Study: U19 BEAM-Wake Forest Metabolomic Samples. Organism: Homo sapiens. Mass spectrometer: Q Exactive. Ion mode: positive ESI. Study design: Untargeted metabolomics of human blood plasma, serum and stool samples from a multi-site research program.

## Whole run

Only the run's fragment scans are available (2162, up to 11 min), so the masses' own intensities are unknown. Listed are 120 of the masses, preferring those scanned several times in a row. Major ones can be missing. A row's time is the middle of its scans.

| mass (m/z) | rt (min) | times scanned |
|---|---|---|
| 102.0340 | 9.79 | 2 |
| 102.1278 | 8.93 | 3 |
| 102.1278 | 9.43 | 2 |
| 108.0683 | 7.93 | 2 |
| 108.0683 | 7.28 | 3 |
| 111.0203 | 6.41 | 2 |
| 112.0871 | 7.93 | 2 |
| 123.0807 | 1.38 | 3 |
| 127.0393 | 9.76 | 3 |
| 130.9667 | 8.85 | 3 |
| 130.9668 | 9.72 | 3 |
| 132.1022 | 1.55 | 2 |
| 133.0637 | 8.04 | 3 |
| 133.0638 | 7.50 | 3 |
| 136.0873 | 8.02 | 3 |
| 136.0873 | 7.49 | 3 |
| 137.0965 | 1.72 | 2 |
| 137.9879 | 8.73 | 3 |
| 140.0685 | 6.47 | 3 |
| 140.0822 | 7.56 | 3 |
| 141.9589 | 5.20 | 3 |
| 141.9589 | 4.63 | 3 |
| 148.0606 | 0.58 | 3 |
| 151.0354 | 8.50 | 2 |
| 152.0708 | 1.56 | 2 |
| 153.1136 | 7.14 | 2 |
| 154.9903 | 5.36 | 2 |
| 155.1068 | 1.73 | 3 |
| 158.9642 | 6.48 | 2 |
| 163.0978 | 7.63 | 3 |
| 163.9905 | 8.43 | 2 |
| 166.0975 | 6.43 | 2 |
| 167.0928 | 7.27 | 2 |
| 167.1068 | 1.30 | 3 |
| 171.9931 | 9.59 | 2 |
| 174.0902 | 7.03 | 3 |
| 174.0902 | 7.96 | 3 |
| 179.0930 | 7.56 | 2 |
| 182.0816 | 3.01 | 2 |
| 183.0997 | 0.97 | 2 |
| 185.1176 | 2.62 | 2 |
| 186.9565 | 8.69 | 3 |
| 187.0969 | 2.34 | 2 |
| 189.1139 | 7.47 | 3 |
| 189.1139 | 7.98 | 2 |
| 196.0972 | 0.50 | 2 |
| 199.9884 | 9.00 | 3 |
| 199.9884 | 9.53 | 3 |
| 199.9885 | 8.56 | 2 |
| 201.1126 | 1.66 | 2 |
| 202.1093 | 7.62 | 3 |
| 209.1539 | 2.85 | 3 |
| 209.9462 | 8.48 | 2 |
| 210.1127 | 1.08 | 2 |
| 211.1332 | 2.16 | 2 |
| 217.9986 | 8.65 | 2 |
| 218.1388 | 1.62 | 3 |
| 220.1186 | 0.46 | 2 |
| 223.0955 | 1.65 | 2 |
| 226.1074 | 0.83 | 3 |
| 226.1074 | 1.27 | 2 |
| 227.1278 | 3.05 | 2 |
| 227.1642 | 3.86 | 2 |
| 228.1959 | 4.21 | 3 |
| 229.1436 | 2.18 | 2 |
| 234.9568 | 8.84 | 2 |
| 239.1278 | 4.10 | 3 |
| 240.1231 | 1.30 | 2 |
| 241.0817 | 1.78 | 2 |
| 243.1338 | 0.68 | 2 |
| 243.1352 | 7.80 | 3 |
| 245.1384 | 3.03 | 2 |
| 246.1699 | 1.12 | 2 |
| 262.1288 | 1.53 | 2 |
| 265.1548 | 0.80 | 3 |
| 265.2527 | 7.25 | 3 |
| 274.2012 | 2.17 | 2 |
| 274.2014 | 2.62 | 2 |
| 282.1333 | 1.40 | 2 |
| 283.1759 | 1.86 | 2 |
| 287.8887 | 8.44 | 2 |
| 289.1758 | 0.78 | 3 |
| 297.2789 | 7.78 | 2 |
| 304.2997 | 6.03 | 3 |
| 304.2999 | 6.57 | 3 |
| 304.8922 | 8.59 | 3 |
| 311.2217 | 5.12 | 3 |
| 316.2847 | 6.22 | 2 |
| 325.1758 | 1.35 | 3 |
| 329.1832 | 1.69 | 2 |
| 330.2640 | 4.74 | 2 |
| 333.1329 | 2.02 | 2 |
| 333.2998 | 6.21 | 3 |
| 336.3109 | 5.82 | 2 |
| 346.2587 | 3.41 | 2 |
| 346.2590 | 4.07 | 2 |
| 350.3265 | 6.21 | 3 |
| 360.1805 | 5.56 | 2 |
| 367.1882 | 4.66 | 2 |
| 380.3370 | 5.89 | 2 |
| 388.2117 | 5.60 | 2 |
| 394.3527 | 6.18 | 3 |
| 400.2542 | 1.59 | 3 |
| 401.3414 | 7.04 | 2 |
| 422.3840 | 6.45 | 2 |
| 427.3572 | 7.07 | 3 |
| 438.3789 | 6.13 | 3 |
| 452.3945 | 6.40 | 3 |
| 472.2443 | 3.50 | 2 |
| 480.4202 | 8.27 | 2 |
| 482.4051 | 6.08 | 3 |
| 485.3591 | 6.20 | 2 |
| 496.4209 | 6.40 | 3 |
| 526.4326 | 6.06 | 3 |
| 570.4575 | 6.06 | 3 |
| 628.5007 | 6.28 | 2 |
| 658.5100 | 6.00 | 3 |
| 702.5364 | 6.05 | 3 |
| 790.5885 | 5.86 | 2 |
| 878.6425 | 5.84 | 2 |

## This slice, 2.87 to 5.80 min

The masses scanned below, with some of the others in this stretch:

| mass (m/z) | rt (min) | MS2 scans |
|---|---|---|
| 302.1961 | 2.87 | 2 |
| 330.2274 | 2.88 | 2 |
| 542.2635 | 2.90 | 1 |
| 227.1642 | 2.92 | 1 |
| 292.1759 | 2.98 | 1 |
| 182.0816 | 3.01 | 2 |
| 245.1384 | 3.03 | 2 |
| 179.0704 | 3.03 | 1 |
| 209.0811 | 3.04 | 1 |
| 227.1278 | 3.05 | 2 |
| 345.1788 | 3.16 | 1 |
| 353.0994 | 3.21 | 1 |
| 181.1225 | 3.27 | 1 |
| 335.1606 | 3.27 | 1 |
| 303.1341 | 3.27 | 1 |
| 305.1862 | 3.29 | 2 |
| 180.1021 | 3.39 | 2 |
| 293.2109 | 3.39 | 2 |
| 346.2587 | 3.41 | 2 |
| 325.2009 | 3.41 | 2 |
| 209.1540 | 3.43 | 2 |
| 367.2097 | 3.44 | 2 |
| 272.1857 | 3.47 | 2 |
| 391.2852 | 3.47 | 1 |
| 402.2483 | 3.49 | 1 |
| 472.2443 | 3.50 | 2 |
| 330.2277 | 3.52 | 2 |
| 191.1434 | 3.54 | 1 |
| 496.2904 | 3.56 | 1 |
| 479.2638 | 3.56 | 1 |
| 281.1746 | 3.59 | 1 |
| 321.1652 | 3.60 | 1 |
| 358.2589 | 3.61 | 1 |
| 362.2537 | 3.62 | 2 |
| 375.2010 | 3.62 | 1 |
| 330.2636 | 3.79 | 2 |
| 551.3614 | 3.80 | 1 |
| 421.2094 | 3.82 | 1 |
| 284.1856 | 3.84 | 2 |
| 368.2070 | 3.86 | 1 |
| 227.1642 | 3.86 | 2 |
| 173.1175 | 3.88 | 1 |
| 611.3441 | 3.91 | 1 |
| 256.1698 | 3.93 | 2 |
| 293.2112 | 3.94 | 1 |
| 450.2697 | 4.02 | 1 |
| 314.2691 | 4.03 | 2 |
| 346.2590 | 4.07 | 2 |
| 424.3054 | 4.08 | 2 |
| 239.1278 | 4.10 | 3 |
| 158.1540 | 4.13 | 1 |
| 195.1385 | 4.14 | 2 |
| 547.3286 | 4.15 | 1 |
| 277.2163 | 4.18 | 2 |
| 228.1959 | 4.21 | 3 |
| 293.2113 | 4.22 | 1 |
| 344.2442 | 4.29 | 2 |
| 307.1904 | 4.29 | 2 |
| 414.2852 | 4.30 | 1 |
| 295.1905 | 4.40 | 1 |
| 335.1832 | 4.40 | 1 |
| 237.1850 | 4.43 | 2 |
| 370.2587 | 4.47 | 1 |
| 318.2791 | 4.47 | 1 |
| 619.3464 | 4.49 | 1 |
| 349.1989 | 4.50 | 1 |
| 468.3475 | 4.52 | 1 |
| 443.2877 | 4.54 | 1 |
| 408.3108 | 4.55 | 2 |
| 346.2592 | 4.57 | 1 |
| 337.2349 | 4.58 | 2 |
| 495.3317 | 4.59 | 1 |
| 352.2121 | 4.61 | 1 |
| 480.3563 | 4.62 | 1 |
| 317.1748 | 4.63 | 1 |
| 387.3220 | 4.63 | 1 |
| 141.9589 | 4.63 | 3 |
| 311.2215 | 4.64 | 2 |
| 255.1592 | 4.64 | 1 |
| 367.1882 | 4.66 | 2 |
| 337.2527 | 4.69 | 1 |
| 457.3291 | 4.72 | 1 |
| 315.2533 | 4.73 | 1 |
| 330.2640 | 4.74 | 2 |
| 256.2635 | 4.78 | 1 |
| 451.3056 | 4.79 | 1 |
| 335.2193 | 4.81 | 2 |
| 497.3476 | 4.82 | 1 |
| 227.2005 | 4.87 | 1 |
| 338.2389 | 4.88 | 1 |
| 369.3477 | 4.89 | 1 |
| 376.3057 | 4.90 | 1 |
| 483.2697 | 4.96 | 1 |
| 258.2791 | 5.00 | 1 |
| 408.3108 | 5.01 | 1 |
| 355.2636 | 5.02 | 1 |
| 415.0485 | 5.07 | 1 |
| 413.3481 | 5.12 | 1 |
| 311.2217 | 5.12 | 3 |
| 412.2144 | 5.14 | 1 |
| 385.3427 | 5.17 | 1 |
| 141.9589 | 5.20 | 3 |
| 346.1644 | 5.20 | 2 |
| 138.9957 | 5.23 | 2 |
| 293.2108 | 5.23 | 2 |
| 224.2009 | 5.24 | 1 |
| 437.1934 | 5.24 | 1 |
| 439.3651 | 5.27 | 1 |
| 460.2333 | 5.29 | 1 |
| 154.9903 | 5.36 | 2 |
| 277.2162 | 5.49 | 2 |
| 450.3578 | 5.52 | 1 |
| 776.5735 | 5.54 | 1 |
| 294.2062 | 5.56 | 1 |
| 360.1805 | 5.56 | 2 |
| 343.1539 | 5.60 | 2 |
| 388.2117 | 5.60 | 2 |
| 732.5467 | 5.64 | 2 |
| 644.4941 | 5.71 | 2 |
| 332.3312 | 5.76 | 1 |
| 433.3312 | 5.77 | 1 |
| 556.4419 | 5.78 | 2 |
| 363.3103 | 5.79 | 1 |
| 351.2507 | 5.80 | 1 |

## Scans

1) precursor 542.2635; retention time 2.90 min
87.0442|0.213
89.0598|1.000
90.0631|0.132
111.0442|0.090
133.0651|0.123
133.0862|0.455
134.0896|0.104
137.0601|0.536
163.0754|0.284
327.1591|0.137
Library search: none. Formula: undetermined. By mass alone: 137.0601 C8H9O2+, 133.0862 C6H13O3+, 111.0442 C6H7O2+, 89.0598 C4H9O2+, 87.0442 C4H7O2+. Possible markers: 133.0862 (polyethylene glycol unit), 89.0598 (polyethylene glycol unit).

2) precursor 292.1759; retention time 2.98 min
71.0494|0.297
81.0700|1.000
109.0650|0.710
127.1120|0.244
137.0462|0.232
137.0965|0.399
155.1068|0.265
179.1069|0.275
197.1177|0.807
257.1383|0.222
Fragments: 197.1177 C11H17O3+, 81.0700 C6H9+. Best ion formula, uncertain: C13H26NO6+.

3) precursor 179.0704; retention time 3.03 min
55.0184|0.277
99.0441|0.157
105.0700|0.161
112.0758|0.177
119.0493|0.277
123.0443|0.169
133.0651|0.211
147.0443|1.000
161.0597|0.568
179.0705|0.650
Fragments: 161.0597 C10H9O2+, 147.0443 C9H7O2+, 55.0184 C3H3O+. Likely Coniferyl aldehyde, COc1cc(C=CC=O)ccc1O or a close isomer (C10H10O3, [M+H]+). Likely class: Phenols.
Ranked candidates for C10H10O3 [M+H]+: Coniferyl aldehyde, COc1cc(C=CC=O)ccc1O, p=47%; 3-(3-hydroxy-4-methoxyphenyl)prop-2-enal, COc1ccc(C=CC=O)cc1O, p=7%; 3-(2-hydroxy-3-methoxyphenyl)prop-2-enal, COc1cccc(C=CC=O)c1O, p=4%; none of these, p=42%

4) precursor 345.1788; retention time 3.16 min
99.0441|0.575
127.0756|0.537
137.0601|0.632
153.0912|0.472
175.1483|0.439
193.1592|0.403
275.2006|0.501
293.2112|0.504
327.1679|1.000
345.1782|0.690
Best ion formula, uncertain: C17H26N2NaO4+. This ion alone may not settle the call.

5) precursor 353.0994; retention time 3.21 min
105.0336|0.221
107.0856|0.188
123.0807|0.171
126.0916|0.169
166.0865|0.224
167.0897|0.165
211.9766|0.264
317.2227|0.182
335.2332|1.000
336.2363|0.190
The ion is C18H18NaO6+. This ion alone may not settle the call.

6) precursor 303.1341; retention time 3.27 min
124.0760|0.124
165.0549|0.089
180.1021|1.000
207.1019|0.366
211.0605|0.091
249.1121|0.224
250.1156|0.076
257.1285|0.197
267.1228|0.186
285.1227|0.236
The ion is C16H19N2O4+. This scan alone may not settle the call.

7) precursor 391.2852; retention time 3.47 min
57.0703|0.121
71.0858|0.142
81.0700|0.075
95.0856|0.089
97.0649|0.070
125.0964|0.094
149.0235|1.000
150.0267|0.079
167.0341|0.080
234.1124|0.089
Fragments: 167.0341 C8H7O4+, 149.0235 C8H5O3+, 125.0964 C8H13O+, 95.0856 C7H11+, 71.0858 C5H11+, 57.0703 C4H9+. Best ion formula, uncertain: C24H39O4+. Likely class: Benzene and substituted derivatives.

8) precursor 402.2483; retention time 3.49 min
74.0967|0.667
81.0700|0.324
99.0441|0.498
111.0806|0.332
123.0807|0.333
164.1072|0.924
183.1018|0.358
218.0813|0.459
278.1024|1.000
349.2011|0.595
Assigned product ions: 349.2011 C20H29O5+, 218.0813 C12H12NO3+, 164.1072 C10H14NO+, 99.0441 C5H7O2+. Best ion formula, uncertain: C20H36NO7+.

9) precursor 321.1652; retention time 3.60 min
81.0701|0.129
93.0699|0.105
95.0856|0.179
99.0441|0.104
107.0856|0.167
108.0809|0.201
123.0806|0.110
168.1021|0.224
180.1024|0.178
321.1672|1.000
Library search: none. Ranked ion formulas (unconfirmed): C13H25N2O7+, score 0.89. If right, neutral C13H24N2O7, [M+H]+. Assuming C13H25N2O7+: peaks explained: 168.1021 C9H14NO2+, 108.0809 C7H10N+, 95.0856 C7H11+.

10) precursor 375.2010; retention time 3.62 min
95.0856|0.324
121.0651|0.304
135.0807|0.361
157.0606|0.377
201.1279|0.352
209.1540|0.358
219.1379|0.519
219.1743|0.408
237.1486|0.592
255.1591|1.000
Peaks explained: 255.1591 C14H23O4+, 237.1486 C14H21O3+, 219.1743 C15H23O+, 135.0807 C9H11O+. C18H31O8+; most likely C18H30O8 as [M+H]+. No structure assigned.

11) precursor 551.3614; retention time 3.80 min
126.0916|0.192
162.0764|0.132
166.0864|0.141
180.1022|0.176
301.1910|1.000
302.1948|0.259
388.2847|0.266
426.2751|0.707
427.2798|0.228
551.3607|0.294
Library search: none. Formula: undetermined. By mass alone: 166.0864 C9H12NO2+, 162.0764 C6H12NO4+, 126.0916 C7H12NO+.

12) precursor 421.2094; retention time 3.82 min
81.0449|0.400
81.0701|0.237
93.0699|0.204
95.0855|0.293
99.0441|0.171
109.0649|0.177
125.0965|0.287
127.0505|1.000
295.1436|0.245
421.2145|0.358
C23H30N2NaO4+; most likely C23H30N2O4 as [M+Na]+. No structure assigned. This ion alone may not settle the call.

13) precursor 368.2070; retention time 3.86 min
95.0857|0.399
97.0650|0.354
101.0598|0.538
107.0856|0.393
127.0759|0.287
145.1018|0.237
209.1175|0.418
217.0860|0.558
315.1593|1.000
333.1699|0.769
Best ion formula, uncertain: C19H30NO6+.

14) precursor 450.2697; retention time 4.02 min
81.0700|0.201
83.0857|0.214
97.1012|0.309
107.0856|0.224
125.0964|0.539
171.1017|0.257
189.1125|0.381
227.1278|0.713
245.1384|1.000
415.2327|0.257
Peaks explained: 245.1384 C12H21O5+, 227.1278 C12H19O4+, 125.0964 C8H13O+. Best ion formula, uncertain: C21H40NO9+.

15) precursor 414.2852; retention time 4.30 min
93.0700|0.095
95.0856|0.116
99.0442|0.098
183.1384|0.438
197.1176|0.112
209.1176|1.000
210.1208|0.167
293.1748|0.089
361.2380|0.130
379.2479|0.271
Fragment formulas: 209.1176 C12H17O3+, 183.1384 C11H19O2+. C22H40NO6+; most likely C22H36O6 as [M+NH4]+. No structure assigned.

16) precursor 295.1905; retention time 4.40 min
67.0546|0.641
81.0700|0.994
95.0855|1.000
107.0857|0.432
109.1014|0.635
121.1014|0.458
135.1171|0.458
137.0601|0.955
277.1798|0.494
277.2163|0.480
Fragments: 277.1798 C17H25O3+, 137.0601 C8H9O2+, 109.1014 C8H13+, 95.0855 C7H11+, 81.0700 C6H9+, 67.0546 C5H7+. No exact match. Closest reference: FA 18:3;O2 ([M+H-H2O]+ 293.2111), shifted by +1.9793 (+O -CH2). That gives C17H27O4+. The scaffold is a hypothesis.

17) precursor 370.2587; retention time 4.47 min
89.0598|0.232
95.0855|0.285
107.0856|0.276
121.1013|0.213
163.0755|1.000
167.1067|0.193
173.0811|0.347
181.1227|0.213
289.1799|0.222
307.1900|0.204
Assigned ions: 173.0811 C8H13O4+, 163.0755 C10H11O2+. The ion is C20H36NO5+.

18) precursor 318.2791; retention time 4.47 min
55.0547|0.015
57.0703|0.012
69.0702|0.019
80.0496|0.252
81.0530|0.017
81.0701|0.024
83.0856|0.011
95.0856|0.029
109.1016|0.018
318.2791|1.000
Fragment formulas: 109.1016 C8H13+, 95.0856 C7H11+, 81.0701 C6H9+, 80.0496 C5H6N+, 69.0702 C5H9+, 55.0547 C4H7+. The ion is C21H36NO+.

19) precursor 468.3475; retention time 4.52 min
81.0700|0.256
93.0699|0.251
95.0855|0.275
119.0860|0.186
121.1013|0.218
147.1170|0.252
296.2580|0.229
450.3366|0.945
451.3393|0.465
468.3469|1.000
Fragment formulas: 450.3366 C30H44NO2+, 95.0855 C7H11+, 81.0700 C6H9+. The ion is C30H46NO3+.

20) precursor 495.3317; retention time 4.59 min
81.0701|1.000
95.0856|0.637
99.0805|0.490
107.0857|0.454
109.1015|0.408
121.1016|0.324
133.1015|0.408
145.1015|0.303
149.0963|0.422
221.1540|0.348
Fragment formulas: 107.0857 C8H11+, 99.0805 C6H11O+, 95.0856 C7H11+, 81.0701 C6H9+. The ion is C28H47O7+.
Ranked candidates for C28H46O7 [M+H]+: Pladienolide A, CCC(O)C(C)C1OC1CC(C)C=CC=C(C)C1OC(=O)CC(O)CCC(C)(O)C(O)C=CC1C, p=10%; CCC(O)C(C)C1OC1CC(C)C=CC=CC1OC(=O)C(C)C(O)CCC(C)(O)C(O)C=CC1C, p=7%; CCC(O)C(C)C1OC1CC(C)(O)C=CC=C(C)C1OC(=O)CC(O)CCC(C)(O)CC=CC1C, p=4%; CCC(O)C(C)C1OC1CC(C)C=CC=C(C)C1OC(=O)CC(O)CCC(C)(O)CCC(=O)C1C, p=3%; none of these, p=76%

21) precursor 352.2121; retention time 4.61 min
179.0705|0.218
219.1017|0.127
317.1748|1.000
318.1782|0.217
Peaks explained: 317.1748 C19H25O4+, 179.0705 C10H11O3+. The ion is C19H30NO5+.

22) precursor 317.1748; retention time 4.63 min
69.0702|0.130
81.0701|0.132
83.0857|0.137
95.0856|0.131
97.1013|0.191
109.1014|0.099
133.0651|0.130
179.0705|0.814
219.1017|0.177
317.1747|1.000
Assigned ions: 179.0705 C10H11O3+, 97.1013 C7H13+. The ion is C19H25O4+.

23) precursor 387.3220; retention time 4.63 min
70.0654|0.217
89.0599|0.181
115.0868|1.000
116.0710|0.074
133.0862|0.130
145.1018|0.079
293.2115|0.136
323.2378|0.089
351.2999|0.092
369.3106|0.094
Peaks explained: 369.3106 C21H41N2O3+, 115.0868 C5H11N2O+, 70.0654 C4H8N+. C21H43N2O4+; most likely C21H42N2O4 as [M+H]+. No structure assigned. Likely class: Carboxylic acids and derivatives.

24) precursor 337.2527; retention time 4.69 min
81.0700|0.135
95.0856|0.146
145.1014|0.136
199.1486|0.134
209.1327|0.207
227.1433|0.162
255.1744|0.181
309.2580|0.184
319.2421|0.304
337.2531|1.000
Peaks explained: 319.2421 C24H31+, 309.2580 C23H33+, 255.1744 C18H23O+, 209.1327 C16H17+. The ion is C24H33O+.

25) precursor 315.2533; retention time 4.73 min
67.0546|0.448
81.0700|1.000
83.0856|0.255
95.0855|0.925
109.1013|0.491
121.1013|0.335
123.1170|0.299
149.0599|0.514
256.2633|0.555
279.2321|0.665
Assigned ions: 279.2321 C18H31O2+, 95.0855 C7H11+, 81.0700 C6H9+. C18H35O4+; most likely C18H34O4 as [M+H]+. No structure assigned.
Ranked candidates for C18H34O4 [M+H]+: 18-hydroxy-(9,10)-epoxy-octadecanoate, O=C(O)CCCCCCCC1OC1CCCCCCCCO, p=10%; none of these, p=90%

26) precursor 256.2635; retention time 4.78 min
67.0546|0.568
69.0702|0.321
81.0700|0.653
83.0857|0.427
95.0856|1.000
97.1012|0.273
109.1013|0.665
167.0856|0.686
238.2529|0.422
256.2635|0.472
Fragment formulas: 109.1013 C8H13+, 95.0856 C7H11+, 81.0700 C6H9+, 67.0546 C5H7+. The ion is C16H34NO+.

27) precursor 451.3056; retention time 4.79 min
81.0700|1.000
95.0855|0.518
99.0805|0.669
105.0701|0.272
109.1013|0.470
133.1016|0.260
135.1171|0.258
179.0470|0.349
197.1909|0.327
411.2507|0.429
Assigned ions: 99.0805 C6H11O+, 95.0855 C7H11+, 81.0700 C6H9+. The ion is C26H43O6+.

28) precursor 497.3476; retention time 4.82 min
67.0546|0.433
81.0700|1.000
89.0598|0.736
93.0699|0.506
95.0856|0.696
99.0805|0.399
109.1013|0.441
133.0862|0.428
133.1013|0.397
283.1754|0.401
Best ion formula, uncertain: C28H49O7+. This ion alone may not settle the call.

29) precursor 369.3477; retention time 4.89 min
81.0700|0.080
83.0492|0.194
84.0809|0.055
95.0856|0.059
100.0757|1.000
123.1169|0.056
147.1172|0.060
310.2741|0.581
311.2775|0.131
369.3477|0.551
Assigned ions: 310.2741 C19H36NO2+, 100.0757 C5H10NO+, 83.0492 C5H7O+. The ion is C22H45N2O2+.

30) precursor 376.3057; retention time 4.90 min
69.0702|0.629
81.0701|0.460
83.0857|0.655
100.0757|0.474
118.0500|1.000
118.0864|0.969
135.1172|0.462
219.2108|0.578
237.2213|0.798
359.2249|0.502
Fragments: 118.0864 C5H12NO2+, 118.0500 C4H8NO3+, 83.0857 C6H11+, 69.0702 C5H9+. Best ion formula, uncertain: C20H42NO5+.

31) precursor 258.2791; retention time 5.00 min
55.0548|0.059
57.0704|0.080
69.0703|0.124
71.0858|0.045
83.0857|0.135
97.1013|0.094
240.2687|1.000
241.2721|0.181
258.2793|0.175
Peaks explained: 240.2687 C16H34N+, 83.0857 C6H11+. C16H36NO+; most likely C16H35NO as [M+H]+. No structure assigned.
Ranked candidates for C16H35NO [M+H]+: 1-aminohexadecan-2-ol, CCCCCCCCCCCCCCC(O)CN, p=22%; CCCCCCCCCCCCC(O)CCCN (in silico), p=3%; none of these, p=75%

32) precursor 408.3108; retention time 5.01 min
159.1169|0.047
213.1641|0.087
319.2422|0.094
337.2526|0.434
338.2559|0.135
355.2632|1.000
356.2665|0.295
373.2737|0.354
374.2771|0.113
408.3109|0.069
Tentatively 7alpha-hydroxy-3-oxo-5beta-cholan-24-oate, CC(CCC(=O)O)C1CCC2C3C(O)CC4CC(=O)CCC4(C)C3CCC12C or a related isomer (C24H38O4, [M+NH4]+).
Ranked candidates for C24H38O4 [M+NH4]+: 7alpha-hydroxy-3-oxo-5beta-cholan-24-oate, CC(CCC(=O)O)C1CCC2C3C(O)CC4CC(=O)CCC4(C)C3CCC12C, p=41%; 12alpha-hydroxy-3-oxo-5beta-cholan-24-oate, CC(CCC(=O)O)C1CCC2C3CCC4CC(=O)CCC4(C)C3CC(O)C12C, p=24%; 3beta-Hydroxy-11-oxo-5beta-cholan-24-oic Acid, CC(CCC(=O)O)C1CCC2C3CCC4CC(O)CCC4(C)C3C(=O)CC12C, p=6%; CC(CCC(=O)O)C1CCC2C3CC(=O)C4CC(O)CCC4(C)C3CCC12C, p=5%; none of these, p=24%

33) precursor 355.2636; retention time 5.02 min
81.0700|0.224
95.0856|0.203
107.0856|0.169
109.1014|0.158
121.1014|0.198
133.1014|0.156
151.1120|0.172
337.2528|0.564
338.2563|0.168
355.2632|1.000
Elutes with scan 32, and the two masses fit one molecule, C24H38O4, as [M+NH4]+ there and [M+H-2H2O]+ here. That would make the ion C24H35O2+.

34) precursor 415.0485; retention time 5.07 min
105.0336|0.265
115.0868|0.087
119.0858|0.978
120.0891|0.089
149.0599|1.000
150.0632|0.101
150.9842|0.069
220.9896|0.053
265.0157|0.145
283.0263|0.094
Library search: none. Formula: undetermined. By mass alone: 119.0858 C9H11+, 115.0868 C5H11N2O+.

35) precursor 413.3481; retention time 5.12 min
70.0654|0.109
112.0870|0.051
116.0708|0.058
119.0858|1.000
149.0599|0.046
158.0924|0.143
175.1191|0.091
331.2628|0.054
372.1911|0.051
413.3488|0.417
Assigned product ions: 175.1191 C6H15N4O2+, 158.0924 C6H12N3O2+, 119.0858 C9H11+, 70.0654 C4H8N+. Likely C16:0 N-Acyl Arginine, CCCCCCCCCCCCCCCC(=O)NC(CCCN=C(N)N)C(=O)O or a close isomer (C22H44N4O3, [M+H]+). Likely class: Carboxylic acids and derivatives.
Ranked candidates for C22H44N4O3 [M+H]+: C16:0 N-Acyl Arginine, CCCCCCCCCCCCCCCC(=O)NC(CCCN=C(N)N)C(=O)O, p=17%; none of these, p=83%

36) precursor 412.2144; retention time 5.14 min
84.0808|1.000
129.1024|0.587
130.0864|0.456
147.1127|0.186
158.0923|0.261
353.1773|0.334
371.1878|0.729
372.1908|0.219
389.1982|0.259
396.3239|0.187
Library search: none. Formula: undetermined. By mass alone: 158.0923 C6H12N3O2+, 147.1127 C6H15N2O2+, 130.0864 C6H12NO2+, 129.1024 C6H13N2O+, 84.0808 C5H10N+. Possible markers: 84.0808 (lysine or pipecolate immonium).

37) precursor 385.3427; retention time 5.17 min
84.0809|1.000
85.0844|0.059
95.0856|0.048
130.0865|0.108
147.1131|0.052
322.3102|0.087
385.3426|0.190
Assigned product ions: 322.3102 C21H40NO+, 147.1131 C6H15N2O2+, 130.0865 C6H12NO2+, 95.0856 C7H11+, 84.0809 C5H10N+. C22H45N2O3+; most likely C22H44N2O3 as [M+H]+. No structure assigned. Likely class: Carboxylic acids and derivatives.
Ranked candidates for C22H44N2O3 [M+H]+: 2-amino-6-(hexadecanoylamino)hexanoic acid, CCCCCCCCCCCCCCCC(=O)NCCCCC(N)C(=O)O, p=18%; Lys-C16:0, CCCCCCCCCCCCCCCC(=O)NC(CCCCN)C(=O)O, p=12%; none of these, p=70%

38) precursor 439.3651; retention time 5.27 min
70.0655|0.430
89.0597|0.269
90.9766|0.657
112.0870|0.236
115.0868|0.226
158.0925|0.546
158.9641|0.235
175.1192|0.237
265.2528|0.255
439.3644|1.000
Best ion formula, uncertain: C24H47N4O3+. This scan alone may not settle the call.

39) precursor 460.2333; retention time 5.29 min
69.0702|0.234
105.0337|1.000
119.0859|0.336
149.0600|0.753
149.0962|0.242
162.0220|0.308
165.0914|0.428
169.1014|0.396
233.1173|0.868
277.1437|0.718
Assigned ions: 233.1173 C14H17O3+, 105.0337 C7H5O+. C25H34NO7+; most likely C25H30O7 as [M+NH4]+. No structure assigned.

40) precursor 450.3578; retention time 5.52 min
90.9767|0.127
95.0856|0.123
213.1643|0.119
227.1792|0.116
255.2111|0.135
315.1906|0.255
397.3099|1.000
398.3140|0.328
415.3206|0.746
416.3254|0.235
Fragment formulas: 415.3206 C27H43O3+, 397.3099 C27H41O2+, 95.0856 C7H11+. C27H48NO4+; most likely C27H44O4 as [M+NH4]+. No structure assigned. Likely class: Steroids and steroid derivatives.
Ranked candidates for C27H44O4 [M+NH4]+: 3beta,7alpha-Dihydroxy-5-cholestenoate, CC(CCCC(C)C1CCC2C3C(O)C=C4CC(O)CCC4(C)C3CCC12C)C(=O)O, p=17%; CC(CCCC(C)C1CCC2C3=CCC4CC(O)CCC4(C)C3CC(O)C21C)C(=O)O (in silico), p=3%; none of these, p=80%

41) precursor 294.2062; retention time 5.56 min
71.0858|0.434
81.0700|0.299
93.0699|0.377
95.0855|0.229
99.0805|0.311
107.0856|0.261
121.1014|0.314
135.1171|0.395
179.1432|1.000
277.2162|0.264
Fragment formulas: 179.1432 C12H19O+, 135.1171 C10H15+, 93.0699 C7H9+, 71.0858 C5H11+. C17H28NO3+; most likely C17H24O3 as [M+NH4]+. No structure assigned.

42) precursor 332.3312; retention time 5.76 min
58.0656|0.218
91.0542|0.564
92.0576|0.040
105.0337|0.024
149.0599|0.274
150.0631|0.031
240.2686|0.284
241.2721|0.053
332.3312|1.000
Assigned product ions: 240.2686 C16H34N+, 91.0542 C7H7+. Benzyl-dimethyl-tetradecylammonium, CCCCCCCCCCCCCC[N+](C)(C)Cc1ccccc1 or a close isomer (C23H42N, [M]+). Likely class: Benzene and substituted derivatives.

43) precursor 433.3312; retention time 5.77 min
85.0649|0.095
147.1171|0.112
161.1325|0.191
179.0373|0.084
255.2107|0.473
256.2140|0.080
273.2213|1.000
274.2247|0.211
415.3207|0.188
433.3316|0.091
Fragments: 273.2213 C19H29O+, 255.2107 C19H27+. The ion is C27H45O4+.

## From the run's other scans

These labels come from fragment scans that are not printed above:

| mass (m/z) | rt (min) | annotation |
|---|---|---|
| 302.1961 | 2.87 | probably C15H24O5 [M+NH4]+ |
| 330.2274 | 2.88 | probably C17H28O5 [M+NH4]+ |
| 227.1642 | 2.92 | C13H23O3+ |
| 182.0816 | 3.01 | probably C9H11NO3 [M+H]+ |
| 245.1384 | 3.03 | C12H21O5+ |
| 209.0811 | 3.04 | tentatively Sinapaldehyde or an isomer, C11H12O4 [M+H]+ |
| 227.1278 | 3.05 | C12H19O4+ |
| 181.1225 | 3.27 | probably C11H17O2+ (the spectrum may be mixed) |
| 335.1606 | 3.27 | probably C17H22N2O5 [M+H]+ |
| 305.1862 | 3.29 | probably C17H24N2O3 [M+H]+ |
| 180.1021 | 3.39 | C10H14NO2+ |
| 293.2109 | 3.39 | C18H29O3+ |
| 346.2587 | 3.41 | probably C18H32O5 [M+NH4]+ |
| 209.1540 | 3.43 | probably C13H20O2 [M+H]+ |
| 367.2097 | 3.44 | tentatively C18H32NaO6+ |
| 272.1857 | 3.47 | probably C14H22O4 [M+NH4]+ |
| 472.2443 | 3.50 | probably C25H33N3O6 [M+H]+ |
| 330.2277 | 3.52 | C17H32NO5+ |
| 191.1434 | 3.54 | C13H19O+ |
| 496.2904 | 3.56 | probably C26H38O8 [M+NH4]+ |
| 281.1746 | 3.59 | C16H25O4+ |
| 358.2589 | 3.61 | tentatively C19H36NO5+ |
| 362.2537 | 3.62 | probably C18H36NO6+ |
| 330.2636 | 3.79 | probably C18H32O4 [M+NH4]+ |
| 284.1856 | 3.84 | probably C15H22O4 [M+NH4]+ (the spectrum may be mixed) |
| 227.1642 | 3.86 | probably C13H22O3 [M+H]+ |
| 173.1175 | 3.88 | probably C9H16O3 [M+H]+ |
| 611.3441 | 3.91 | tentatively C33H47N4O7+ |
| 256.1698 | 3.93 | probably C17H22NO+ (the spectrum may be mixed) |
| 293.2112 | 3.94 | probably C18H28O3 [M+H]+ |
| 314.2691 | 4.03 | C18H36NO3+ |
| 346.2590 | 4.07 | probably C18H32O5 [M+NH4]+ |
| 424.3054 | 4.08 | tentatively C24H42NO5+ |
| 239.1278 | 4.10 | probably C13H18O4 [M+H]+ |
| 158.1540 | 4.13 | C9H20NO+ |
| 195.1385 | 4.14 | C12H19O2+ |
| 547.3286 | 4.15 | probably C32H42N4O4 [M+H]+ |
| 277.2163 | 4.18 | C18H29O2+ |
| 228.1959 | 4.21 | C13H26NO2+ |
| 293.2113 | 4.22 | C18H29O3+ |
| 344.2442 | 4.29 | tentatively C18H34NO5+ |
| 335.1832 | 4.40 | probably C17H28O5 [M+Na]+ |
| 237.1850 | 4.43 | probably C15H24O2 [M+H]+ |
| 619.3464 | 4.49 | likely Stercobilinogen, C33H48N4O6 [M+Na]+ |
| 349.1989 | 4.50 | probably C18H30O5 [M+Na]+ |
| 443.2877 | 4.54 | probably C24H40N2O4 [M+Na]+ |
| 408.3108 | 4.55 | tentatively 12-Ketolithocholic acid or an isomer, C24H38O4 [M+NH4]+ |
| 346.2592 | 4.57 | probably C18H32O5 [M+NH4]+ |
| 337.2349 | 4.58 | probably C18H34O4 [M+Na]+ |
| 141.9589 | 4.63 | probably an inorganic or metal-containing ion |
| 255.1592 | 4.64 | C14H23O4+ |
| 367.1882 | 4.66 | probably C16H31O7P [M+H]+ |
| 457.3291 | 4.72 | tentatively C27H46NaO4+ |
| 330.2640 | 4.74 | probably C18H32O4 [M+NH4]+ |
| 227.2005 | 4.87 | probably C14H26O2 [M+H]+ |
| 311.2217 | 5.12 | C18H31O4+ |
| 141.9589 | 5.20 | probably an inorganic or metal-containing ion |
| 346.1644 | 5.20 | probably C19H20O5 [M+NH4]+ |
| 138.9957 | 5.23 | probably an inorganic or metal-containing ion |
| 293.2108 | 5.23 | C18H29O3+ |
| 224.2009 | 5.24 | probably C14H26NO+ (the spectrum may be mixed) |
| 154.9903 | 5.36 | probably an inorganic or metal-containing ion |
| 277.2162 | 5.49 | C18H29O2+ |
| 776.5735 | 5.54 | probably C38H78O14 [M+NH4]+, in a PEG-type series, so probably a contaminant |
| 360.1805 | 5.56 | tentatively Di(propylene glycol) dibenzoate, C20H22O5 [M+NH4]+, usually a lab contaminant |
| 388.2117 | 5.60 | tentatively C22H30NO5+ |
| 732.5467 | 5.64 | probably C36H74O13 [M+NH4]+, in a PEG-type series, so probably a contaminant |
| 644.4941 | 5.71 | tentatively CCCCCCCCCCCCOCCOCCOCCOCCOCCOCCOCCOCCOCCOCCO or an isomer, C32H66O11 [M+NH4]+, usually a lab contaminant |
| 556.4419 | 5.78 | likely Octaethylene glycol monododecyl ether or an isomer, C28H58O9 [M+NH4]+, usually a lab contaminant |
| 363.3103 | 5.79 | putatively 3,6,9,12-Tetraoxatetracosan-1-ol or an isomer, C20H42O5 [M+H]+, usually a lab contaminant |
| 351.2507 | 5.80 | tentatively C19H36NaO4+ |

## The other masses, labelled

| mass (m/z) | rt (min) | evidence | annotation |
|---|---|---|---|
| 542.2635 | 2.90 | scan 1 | not assigned |
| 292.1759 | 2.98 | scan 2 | tentatively C13H26NO6+ |
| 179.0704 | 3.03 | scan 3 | likely Coniferyl aldehyde or an isomer, C10H10O3 [M+H]+ |
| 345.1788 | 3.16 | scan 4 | tentatively C17H26N2NaO4+ |
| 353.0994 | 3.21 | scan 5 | probably C18H18NaO6+ |
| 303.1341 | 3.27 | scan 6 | probably C16H19N2O4+ |
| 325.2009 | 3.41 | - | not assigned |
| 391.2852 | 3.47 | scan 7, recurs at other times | tentatively C24H39O4+ (perhaps background, or a peak's tail) |
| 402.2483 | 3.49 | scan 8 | tentatively C20H36NO7+ |
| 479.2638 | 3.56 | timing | probably [M+H]+ of the molecule that gives 496.2904 (C26H38O8) |
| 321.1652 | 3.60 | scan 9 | not assigned |
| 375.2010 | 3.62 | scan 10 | probably C18H30O8 [M+H]+ |
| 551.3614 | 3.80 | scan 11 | not assigned |
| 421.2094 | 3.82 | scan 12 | probably C23H30N2O4 [M+Na]+ |
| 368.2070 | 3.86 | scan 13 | tentatively C19H30NO6+ |
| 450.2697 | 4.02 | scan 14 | tentatively C21H40NO9+ |
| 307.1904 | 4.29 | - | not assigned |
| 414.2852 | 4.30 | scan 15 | probably C22H36O6 [M+NH4]+ |
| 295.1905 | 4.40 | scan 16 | C17H27O4+ |
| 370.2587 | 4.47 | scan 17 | C20H36NO5+ |
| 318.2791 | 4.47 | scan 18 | C21H36NO+ |
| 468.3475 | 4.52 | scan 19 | C30H46NO3+ |
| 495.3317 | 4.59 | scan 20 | C28H47O7+ |
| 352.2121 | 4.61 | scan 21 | C19H30NO5+ |
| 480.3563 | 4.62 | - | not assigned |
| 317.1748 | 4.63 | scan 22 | C19H25O4+ |
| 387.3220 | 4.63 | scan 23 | probably C21H42N2O4 [M+H]+ |
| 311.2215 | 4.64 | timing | probably [M+H-H2O]+ of the molecule that gives 346.2592 (C18H32O5) |
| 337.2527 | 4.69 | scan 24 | C24H33O+ |
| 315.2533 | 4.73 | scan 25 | probably C18H34O4 [M+H]+ |
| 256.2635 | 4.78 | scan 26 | C16H34NO+ |
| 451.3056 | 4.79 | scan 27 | C26H43O6+ |
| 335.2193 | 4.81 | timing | probably [M+Na]+ of the molecule that gives 330.2640 (C18H32O4) |
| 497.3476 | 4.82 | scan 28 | tentatively C28H49O7+ |
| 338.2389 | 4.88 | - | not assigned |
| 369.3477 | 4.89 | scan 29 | C22H45N2O2+ |
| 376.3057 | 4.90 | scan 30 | tentatively C20H42NO5+ |
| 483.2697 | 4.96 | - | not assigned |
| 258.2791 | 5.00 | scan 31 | probably C16H35NO [M+H]+ |
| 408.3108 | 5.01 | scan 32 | tentatively 7alpha-hydroxy-3-oxo-5beta-cholan-24-oate or an isomer, C24H38O4 [M+NH4]+ |
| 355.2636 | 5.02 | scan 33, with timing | probably [M+H-2H2O]+ of the molecule that gives 408.3108 (tentatively 7alpha-hydroxy-3-oxo-5beta-cholan-24-oate or an isomer) |
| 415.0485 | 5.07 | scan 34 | not assigned |
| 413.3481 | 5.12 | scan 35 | likely C16:0 N-Acyl Arginine or an isomer, C22H44N4O3 [M+H]+ |
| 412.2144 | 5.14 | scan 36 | not assigned |
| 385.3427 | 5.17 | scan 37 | probably C22H44N2O3 [M+H]+ |
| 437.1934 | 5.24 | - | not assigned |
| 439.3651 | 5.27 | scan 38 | tentatively C24H47N4O3+ |
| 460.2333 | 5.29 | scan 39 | probably C25H30O7 [M+NH4]+ |
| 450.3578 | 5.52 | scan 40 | probably C27H44O4 [M+NH4]+ |
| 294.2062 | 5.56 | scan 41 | probably C17H24O3 [M+NH4]+ |
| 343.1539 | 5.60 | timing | probably [M+H]+ of the molecule that gives 360.1805 (tentatively Di(propylene glycol) dibenzoate), usually a lab contaminant |
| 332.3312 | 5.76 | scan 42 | Benzyl-dimethyl-tetradecylammonium or an isomer, C23H42N [M]+, usually a lab contaminant |
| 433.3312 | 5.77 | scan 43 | C27H45O4+ |

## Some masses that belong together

- At 3.56 min, 2 masses probably come from one molecule, C26H38O8: 496.2904 [M+NH4]+ and 479.2638 [M+H]+.
- At 4.57 min, 2 masses probably come from one molecule, C18H32O5: 346.2592 [M+NH4]+ and 311.2215 [M+H-H2O]+.
- At 4.74 min, 2 masses probably come from one molecule, C18H32O4: 330.2640 [M+NH4]+ and 335.2193 [M+Na]+.
- At 5.01 min, 2 masses probably come from one molecule, tentatively 7alpha-hydroxy-3-oxo-5beta-cholan-24-oate or an isomer (C24H38O4): 408.3108 [M+NH4]+ and 355.2636 [M+H-2H2O]+.
- At 5.56 min, 2 masses probably come from one molecule, tentatively Di(propylene glycol) dibenzoate (C20H22O5), usually a lab contaminant: 360.1805 [M+NH4]+ and 343.1539 [M+H]+.